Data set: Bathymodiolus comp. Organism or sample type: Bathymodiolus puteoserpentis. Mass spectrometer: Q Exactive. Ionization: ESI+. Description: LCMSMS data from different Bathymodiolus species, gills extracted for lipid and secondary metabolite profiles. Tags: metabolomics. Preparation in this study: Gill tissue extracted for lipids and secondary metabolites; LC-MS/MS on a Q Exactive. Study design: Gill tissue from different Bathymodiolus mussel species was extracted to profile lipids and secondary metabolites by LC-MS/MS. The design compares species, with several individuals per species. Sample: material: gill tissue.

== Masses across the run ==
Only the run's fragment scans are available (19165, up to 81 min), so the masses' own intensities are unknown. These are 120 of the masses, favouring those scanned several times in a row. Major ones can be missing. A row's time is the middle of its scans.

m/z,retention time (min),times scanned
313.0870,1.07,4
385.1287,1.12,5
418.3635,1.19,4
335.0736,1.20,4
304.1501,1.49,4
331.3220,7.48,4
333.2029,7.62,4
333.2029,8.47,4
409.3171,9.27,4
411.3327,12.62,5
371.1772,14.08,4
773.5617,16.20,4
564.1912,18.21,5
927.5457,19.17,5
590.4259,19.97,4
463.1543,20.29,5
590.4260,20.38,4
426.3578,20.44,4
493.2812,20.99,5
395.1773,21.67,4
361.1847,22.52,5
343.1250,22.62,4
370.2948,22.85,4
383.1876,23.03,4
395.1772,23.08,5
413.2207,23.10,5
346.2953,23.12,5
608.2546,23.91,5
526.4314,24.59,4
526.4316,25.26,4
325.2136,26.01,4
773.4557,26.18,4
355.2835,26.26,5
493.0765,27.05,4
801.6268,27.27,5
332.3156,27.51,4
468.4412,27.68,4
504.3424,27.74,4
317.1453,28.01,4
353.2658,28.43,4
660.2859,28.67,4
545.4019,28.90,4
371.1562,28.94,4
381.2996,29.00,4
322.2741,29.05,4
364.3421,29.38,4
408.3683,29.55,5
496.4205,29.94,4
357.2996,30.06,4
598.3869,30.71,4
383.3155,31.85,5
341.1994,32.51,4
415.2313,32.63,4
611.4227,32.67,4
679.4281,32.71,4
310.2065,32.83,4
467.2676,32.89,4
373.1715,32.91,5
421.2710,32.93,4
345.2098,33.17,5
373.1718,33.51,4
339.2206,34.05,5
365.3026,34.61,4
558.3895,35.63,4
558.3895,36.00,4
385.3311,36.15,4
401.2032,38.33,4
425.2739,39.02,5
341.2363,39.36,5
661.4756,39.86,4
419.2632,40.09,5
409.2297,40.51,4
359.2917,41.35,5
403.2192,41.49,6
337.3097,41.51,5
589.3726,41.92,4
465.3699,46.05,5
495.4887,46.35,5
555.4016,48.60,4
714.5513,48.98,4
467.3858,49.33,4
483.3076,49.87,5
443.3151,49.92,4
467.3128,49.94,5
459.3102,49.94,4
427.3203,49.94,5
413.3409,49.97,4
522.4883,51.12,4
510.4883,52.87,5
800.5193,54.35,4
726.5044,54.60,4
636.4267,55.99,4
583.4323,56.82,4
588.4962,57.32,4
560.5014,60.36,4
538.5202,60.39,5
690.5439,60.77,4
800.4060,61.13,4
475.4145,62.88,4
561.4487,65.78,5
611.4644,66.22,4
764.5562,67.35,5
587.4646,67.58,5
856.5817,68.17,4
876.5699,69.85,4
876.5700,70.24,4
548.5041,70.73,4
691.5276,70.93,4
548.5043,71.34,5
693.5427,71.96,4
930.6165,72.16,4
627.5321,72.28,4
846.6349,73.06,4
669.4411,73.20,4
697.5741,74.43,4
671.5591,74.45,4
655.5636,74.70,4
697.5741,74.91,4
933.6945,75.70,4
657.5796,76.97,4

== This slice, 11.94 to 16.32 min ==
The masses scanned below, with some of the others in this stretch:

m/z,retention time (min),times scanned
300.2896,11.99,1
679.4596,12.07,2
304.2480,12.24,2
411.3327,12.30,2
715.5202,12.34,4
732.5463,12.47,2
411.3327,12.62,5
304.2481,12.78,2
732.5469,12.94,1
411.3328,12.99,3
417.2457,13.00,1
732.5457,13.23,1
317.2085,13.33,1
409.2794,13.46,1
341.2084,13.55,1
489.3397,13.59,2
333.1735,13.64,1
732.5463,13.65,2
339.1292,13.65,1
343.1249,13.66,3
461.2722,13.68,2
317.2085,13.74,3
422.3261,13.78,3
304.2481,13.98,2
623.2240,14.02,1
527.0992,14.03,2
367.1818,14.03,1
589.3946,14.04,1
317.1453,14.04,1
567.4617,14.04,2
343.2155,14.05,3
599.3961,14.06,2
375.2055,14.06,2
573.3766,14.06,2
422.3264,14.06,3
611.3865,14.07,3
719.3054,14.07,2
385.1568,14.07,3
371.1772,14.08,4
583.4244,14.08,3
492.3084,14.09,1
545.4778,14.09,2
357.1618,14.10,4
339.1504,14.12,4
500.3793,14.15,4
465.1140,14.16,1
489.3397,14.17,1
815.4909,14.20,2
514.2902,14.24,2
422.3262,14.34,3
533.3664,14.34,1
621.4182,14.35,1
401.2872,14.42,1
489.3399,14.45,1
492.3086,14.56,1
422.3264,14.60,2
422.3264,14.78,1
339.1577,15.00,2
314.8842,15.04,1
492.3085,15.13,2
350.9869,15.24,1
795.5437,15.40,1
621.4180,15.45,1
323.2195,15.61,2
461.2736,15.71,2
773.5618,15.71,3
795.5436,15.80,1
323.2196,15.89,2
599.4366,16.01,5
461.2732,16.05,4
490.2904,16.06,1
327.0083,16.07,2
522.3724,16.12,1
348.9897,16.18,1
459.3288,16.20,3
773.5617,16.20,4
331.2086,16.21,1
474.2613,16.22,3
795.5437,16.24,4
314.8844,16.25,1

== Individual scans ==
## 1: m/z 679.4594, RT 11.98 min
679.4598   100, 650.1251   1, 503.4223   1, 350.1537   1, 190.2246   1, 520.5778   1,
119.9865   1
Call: The ion is C33H68NaO12+. Another ion of the same compound would help confirm this.

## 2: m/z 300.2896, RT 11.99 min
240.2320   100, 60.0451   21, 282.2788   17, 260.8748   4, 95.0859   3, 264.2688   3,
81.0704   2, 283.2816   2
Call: C18H38NO2+; most likely C18H37NO2 as [M+H]+. No structure assigned.
Fragment ions: 60.0451 = C2H6NO+ | 240.2320 = C15H30NO+ loss of C3H8O

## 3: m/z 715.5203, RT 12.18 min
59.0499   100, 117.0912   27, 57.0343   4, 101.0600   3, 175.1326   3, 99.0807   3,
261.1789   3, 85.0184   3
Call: [M+H]+ of C36H74O13, probably PPG (12), CC(O)COC(C)COC(C)COC(C)COC(C)COC(C)COC(C)COC(C)COC(C)COC(C)COC(C)COC(C)CO.
Ranked candidates for C36H74O13 [M+H]+: PPG (12), CC(O)COC(C)COC(C)COC(C)COC(C)COC(C)COC(C)COC(C)COC(C)COC(C)COC(C)COC(C)CO (0.89) | other (0.11)
Fragment ions: 57.0343 = C3H5O+ | 59.0499 = C3H7O+ | 117.0912 = C6H13O2+

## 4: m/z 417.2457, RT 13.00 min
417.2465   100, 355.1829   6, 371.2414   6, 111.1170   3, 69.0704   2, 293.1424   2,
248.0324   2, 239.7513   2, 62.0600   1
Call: Neutral losses: CH2O2 to 371.2414. Low-mass fragments fit 111.1170 C8H15+, 69.0704 C5H9+, 62.0600 C2H8NO+. No confident formula. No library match.

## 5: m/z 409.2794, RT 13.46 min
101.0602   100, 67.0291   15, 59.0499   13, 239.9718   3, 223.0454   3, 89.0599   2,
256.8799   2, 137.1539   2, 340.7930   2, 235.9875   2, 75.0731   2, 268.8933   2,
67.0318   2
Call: C20H41O8+; most likely C20H40O8 as [M+H]+. No structure assigned. This scan alone may not settle the call.
Fragment ions: 59.0499 = C3H7O+ | 101.0602 = C5H9O2+

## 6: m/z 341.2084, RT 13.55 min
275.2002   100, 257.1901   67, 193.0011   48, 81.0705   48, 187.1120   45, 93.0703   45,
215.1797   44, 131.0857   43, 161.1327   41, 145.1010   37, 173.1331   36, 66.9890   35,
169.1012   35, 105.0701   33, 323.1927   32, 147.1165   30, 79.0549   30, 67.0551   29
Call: Best ion formula, uncertain: C20H30NaO3+. The call may need more than this one scan.
Fragment ions: 67.0551 = C5H7+ | 79.0549 = C6H7+ | 81.0705 = C6H9+ | 93.0703 = C7H9+ | 105.0701 = C8H9+ | 131.0857 = C10H11+ | 145.1010 = C11H13+ | 147.1165 = C11H15+ | 161.1327 = C12H17+ | 169.1012 = C13H13+ | 173.1331 = C13H17+ | 187.1120 = C13H15O+ | 215.1797 = C16H23+ | 257.1901 = C18H25O+ loss of C2H5NaO2

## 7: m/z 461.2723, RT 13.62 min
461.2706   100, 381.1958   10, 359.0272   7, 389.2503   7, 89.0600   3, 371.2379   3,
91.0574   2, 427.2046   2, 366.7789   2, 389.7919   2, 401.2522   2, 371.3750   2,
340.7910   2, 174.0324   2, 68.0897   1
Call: Neutral losses: C2H4O2 to 401.2522. Low-mass fragments fit 89.0600 C4H9O2+. Often a marker: 89.0600 (polyethylene glycol unit); isomers are possible. No confident formula. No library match.

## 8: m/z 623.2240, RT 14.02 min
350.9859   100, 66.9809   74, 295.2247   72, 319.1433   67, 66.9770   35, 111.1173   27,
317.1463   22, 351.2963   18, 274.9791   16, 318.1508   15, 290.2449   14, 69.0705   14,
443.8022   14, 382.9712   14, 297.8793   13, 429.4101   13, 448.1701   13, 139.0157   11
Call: Low-mass fragments fit 111.1173 C8H15+, 69.0705 C5H9+. No confident formula. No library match.

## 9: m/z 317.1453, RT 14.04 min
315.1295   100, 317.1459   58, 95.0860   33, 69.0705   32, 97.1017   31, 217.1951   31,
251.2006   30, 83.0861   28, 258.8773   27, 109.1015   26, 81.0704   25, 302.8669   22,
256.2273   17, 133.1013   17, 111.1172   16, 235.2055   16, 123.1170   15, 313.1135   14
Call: Ranked ion formulas (unconfirmed): C21H18FN2+, score 0.64. Top candidate: [M+H]+ of C21H17FN2. If C21H18FN2+: fragments: 133.1013 C10H13+, 95.0860 C7H11+, 83.0861 C6H11+, 81.0704 C6H9+, 69.0705 C5H9+. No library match.

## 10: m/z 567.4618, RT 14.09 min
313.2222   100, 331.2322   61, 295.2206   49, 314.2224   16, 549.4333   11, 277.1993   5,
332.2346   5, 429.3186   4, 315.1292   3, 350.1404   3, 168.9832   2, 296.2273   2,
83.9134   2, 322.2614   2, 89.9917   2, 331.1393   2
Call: Best ion formula, uncertain: C32H64NaO6+. Another ion of the same compound would help confirm this. Some main peaks are unassigned, so the spectrum may be mixed.

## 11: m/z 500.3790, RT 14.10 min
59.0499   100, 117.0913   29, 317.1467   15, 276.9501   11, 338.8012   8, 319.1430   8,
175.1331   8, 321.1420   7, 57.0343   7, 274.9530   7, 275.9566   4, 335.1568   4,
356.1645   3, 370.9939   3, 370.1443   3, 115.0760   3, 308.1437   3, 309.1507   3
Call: [M+NH4]+ of C24H50O9; best candidate, uncertain: PPG (8), CC(O)COC(C)COC(C)COC(C)COC(C)COC(C)COC(C)COC(C)CO. This scan alone may not settle the call.
Ranked candidates for C24H50O9 [M+NH4]+: PPG (8), CC(O)COC(C)COC(C)COC(C)COC(C)COC(C)COC(C)COC(C)CO (0.68) | CC(O)COC(C)COC(C)COC(C)COCC(C)OCC(C)OCC(C)OCC(C)O (0.09) | other (0.23)
Fragment ions: 57.0343 = C3H5O+ | 59.0499 = C3H7O+ | 117.0913 = C6H13O2+ | 175.1331 = C9H19O3+

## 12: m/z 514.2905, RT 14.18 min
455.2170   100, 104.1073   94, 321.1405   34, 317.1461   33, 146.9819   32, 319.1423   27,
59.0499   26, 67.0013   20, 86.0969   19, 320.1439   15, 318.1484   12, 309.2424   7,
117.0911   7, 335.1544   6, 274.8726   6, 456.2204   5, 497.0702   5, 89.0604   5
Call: Probably LPC 16:2, C24H46NO7P, as [M+Na]+. This scan alone may not settle the call.
Fragment ions: 59.0499 = C3H7O+ | 86.0969 = C5H12N+ | 104.1073 = C5H14NO+ | 117.0911 = C6H13O2+ | 146.9819 = C2H5NaO4P+ | 309.2424 = C19H33O3+ | 455.2170 = C21H37NaO7P+ loss of C3H9N

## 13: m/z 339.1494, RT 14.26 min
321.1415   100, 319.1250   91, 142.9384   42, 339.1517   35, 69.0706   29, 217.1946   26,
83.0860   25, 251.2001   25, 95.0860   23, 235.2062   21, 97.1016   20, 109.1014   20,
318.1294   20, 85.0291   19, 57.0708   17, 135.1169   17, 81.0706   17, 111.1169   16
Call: Low-mass fragments fit 135.1169 C10H15+, 111.1169 C8H15+, 109.1014 C8H13+, 97.1016 C7H13+, 95.0860 C7H11+, 85.0291 C4H5O2+, 83.0860 C6H11+, 81.0706 C6H9+, 69.0706 C5H9+. No confident formula. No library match.

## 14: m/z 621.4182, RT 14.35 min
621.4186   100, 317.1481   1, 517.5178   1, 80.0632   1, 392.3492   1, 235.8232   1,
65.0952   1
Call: Best ion formula, uncertain: C30H62NaO11+. Another ion of the same compound would help confirm this.

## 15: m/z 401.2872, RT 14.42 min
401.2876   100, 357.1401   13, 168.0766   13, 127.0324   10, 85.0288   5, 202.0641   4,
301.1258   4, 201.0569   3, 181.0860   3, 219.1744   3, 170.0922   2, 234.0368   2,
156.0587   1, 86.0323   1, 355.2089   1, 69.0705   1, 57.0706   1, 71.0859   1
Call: Low-mass fragments fit 85.0288 C4H5O2+, 71.0859 C5H11+, 69.0705 C5H9+, 57.0706 C4H9+. No confident formula. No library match.

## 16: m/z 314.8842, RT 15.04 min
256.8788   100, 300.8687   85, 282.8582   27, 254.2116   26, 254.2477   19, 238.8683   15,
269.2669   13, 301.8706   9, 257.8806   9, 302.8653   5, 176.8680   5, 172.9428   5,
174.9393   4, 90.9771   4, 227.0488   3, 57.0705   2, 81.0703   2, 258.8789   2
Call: Reads as inorganic or metal-containing ion.

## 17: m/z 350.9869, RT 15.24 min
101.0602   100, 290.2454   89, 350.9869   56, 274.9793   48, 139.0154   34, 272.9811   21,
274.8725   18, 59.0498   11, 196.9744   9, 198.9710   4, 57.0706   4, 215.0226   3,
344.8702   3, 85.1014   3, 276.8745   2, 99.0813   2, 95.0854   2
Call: Best ion formula, uncertain: C9H18Cl3NaO4P+. What was isolated is the M+2 isotope of that ion.

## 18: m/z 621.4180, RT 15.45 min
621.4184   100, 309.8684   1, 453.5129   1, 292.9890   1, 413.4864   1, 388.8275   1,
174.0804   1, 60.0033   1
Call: The ion is C30H62NaO11+. Another ion of the same compound would help confirm this.

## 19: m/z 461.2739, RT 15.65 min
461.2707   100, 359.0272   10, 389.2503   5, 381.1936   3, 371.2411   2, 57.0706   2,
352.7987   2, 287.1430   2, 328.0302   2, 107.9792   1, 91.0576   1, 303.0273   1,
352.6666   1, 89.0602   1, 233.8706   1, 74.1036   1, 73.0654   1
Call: Reads as siloxane background ion. This scan alone may not settle the call.

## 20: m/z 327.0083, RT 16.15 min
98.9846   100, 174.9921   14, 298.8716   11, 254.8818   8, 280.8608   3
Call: Best ion formula, uncertain: C9H19Cl3O4P+.

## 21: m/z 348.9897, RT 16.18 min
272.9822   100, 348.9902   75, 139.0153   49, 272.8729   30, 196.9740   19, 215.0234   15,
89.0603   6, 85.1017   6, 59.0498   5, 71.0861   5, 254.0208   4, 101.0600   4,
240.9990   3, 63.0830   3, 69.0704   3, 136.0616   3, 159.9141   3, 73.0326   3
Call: Likely Tris(1-chloro-2-propyl)phosphate, CC(CCl)OP(=O)(OC(C)CCl)OC(C)CCl or a close isomer (C9H18Cl3O4P, [M+Na]+).
Ranked candidates for C9H18Cl3O4P [M+Na]+: Tris(1-chloro-2-propyl)phosphate, CC(CCl)OP(=O)(OC(C)CCl)OC(C)CCl (0.47) | Tris(3-chloropropyl) phosphate, O=P(OCCCCl)(OCCCCl)OCCCCl (0.09) | Tris(2-chloropropyl) phosphate, CC(Cl)COP(=O)(OCC(C)Cl)OCC(C)Cl (0.06) | bis(1-chloropropan-2-yl) 2-chloropropyl phosphate, CC(Cl)COP(=O)(OC(C)CCl)OC(C)CCl (0.05) | other (0.33)
Fragment ions: 59.0498 = C3H7O+ | 71.0861 = C5H11+ | 85.1017 = C6H13+ | 348.9902 = C9H18Cl3NaO4P+ precursor

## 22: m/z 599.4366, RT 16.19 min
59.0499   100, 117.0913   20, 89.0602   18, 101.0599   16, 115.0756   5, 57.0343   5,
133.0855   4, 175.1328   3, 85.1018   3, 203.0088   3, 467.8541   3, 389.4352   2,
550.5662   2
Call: [M+H]+ of C30H62O11; a weak lead is CC(O)COC(C)COC(C)COC(C)COC(C)COCC(C)OCC(C)OCC(C)OCC(C)OCC(C)O or something close to it.
Fragment ions: 57.0343 = C3H5O+ | 59.0499 = C3H7O+ | 89.0602 = C4H9O2+ | 101.0599 = C5H9O2+ | 115.0756 = C6H11O2+ | 117.0913 = C6H13O2+

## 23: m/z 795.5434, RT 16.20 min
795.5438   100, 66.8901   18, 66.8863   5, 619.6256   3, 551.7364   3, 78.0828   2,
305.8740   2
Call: Best ion formula, uncertain: C39H80NaO14+. Another ion of the same compound would help confirm this.

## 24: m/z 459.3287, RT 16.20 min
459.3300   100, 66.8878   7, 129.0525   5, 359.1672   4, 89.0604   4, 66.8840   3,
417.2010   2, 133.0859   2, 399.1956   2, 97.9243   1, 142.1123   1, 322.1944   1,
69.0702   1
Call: Best ion formula, uncertain: C23H48NaO7+. This scan alone may not settle the call.

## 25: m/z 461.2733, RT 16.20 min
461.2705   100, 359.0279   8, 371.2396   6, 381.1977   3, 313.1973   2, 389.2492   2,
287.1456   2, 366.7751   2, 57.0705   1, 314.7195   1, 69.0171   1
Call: Reads as siloxane background ion. This scan alone may not settle the call.

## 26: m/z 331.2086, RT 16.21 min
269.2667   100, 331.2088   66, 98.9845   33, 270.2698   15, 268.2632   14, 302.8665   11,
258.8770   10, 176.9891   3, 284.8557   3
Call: The ion is C15H32NaO6+. Another ion of the same compound would help confirm this. Some main peaks are unassigned, so the spectrum may be mixed.

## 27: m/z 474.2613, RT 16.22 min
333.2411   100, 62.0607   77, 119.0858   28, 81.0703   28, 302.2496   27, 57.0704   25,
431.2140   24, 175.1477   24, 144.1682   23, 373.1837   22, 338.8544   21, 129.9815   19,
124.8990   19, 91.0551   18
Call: Best ion formula, uncertain: C23H41NO7P+.

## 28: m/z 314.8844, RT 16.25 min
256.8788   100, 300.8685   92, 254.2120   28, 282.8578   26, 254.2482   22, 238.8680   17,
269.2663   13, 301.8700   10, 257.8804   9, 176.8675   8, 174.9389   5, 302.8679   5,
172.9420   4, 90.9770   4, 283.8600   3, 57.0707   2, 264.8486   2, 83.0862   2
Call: Reads as inorganic or metal-containing ion.

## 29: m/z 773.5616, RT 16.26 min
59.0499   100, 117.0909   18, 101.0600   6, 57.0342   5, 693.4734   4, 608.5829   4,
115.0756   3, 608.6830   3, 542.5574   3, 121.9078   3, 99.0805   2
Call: [M+H]+ of C39H80O14, probably CC(O)COC(C)COC(C)COC(C)COC(C)COC(C)COC(C)COC(C)COC(C)COC(C)COC(C)COC(C)COC(C)CO.
Ranked candidates for C39H80O14 [M+H]+: CC(O)COC(C)COC(C)COC(C)COC(C)COC(C)COC(C)COC(C)COC(C)COC(C)COC(C)COC(C)COC(C)CO (0.77) | other (0.23)
Fragment ions: 57.0342 = C3H5O+ | 59.0499 = C3H7O+ | 101.0600 = C5H9O2+ | 117.0909 = C6H13O2+

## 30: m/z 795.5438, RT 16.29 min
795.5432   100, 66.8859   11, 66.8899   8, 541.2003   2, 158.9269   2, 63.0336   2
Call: Appears at about the same time as scan 29, and together they fit one molecule, C39H80O14, as [M+H]+ there and [M+Na]+ here. That would make the ion C39H80NaO14+.

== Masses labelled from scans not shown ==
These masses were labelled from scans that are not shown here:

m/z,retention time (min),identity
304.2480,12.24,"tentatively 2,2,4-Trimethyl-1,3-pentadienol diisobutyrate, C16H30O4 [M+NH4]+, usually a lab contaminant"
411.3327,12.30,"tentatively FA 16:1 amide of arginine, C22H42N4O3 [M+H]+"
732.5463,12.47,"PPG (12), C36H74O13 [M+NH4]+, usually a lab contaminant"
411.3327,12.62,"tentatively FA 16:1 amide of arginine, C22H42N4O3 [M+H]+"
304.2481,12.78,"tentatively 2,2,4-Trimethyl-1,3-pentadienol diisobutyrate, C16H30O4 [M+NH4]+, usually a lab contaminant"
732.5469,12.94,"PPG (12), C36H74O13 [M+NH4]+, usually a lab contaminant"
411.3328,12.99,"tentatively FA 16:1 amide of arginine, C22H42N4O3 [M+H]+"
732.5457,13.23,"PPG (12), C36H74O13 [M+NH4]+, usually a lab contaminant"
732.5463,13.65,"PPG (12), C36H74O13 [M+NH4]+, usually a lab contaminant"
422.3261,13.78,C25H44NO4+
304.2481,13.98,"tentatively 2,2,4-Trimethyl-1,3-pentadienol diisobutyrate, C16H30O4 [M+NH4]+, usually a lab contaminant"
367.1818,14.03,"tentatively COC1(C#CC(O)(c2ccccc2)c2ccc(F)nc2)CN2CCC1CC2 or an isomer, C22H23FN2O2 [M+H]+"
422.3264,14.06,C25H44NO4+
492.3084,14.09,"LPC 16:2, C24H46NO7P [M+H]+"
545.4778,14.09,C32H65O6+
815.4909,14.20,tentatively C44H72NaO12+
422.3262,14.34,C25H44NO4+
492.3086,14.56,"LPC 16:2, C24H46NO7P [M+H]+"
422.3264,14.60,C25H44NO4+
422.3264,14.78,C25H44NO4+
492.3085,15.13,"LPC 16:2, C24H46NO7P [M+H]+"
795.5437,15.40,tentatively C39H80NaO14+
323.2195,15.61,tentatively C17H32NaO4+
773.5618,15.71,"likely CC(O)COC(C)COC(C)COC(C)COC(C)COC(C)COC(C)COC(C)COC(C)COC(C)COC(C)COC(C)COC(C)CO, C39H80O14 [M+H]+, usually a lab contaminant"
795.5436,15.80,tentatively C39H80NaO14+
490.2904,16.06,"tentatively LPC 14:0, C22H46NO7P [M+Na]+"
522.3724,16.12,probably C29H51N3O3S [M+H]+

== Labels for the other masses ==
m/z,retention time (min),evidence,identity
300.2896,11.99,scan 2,probably C18H37NO2 [M+H]+
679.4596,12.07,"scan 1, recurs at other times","probably C33H68NaO12+ (perhaps background, or a peak's tail)"
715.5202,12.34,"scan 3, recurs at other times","likely PPG (12), C36H74O13 [M+H]+, usually a lab contaminant (perhaps background, or a peak's tail)"
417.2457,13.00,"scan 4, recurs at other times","unknown (perhaps background, or a peak's tail)"
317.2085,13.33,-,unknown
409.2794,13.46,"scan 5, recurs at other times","probably C20H40O8 [M+H]+ (perhaps background, or a peak's tail)"
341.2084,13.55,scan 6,tentatively C20H30NaO3+
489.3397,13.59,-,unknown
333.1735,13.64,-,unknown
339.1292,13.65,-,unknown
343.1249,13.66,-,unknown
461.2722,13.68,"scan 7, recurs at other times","unknown (perhaps background, or a peak's tail)"
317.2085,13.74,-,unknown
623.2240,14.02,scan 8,unknown
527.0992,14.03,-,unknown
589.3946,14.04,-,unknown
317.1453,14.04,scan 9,unknown
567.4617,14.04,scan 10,tentatively C32H64NaO6+ (the spectrum may be mixed)
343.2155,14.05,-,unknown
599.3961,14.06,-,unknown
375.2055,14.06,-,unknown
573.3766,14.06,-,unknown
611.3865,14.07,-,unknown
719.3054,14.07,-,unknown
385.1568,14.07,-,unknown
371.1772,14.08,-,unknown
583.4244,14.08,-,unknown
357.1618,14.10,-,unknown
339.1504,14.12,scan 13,unknown
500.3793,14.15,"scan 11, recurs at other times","tentatively PPG (8), C24H50O9 [M+NH4]+, usually a lab contaminant (perhaps background, or a peak's tail)"
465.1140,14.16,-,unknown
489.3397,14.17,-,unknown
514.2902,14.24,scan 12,"likely LPC 16:2, C24H46NO7P [M+Na]+"
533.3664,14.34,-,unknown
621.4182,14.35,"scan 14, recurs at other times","tentatively C30H62NaO11+ (perhaps background, or a peak's tail)"
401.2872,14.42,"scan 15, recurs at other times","unknown (perhaps background, or a peak's tail)"
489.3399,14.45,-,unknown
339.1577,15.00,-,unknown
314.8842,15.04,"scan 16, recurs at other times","probably an inorganic or metal-containing ion (perhaps background, or a peak's tail)"
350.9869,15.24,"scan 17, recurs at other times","perhaps an isotope peak of C9H18Cl3NaO4P+ (perhaps background, or a peak's tail)"
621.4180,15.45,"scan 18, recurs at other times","probably C30H62NaO11+ (perhaps background, or a peak's tail)"
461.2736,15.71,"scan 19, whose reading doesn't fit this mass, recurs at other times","unknown (perhaps background, or a peak's tail)"
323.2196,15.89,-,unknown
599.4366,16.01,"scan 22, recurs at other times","tentatively CC(O)COC(C)COC(C)COC(C)COC(C)COCC(C)OCC(C)OCC(C)OCC(C)OCC(C)O or an isomer, C30H62O11 [M+H]+, usually a lab contaminant (perhaps background, or a peak's tail)"
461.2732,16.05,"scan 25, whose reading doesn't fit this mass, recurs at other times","unknown (perhaps background, or a peak's tail)"
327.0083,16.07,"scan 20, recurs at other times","tentatively C9H19Cl3O4P+ (perhaps background, or a peak's tail)"
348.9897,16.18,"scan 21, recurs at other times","likely Tris(1-chloro-2-propyl)phosphate or an isomer, C9H18Cl3O4P [M+Na]+, usually a lab contaminant (perhaps background, or a peak's tail)"
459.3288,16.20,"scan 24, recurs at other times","tentatively C23H48NaO7+ (perhaps background, or a peak's tail)"
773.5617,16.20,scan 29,"likely CC(O)COC(C)COC(C)COC(C)COC(C)COC(C)COC(C)COC(C)COC(C)COC(C)COC(C)COC(C)COC(C)CO, C39H80O14 [M+H]+, usually a lab contaminant"
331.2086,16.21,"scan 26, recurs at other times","probably C15H32NaO6+ (the spectrum may be mixed) (perhaps background, or a peak's tail)"
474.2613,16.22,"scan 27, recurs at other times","tentatively C23H41NO7P+ (perhaps background, or a peak's tail)"
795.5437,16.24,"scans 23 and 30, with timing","probably [M+Na]+ of the molecule that gives 773.5617 (C39H80O14), usually a lab contaminant"
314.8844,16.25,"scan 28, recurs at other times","probably an inorganic or metal-containing ion (perhaps background, or a peak's tail)"

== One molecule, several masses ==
- At 16.20 min, 2 masses probably come from one molecule, likely CC(O)COC(C)COC(C)COC(C)COC(C)COC(C)COC(C)COC(C)COC(C)COC(C)COC(C)COC(C)COC(C)CO (C39H80O14), usually a lab contaminant: 773.5617 [M+H]+ and 795.5437 [M+Na]+.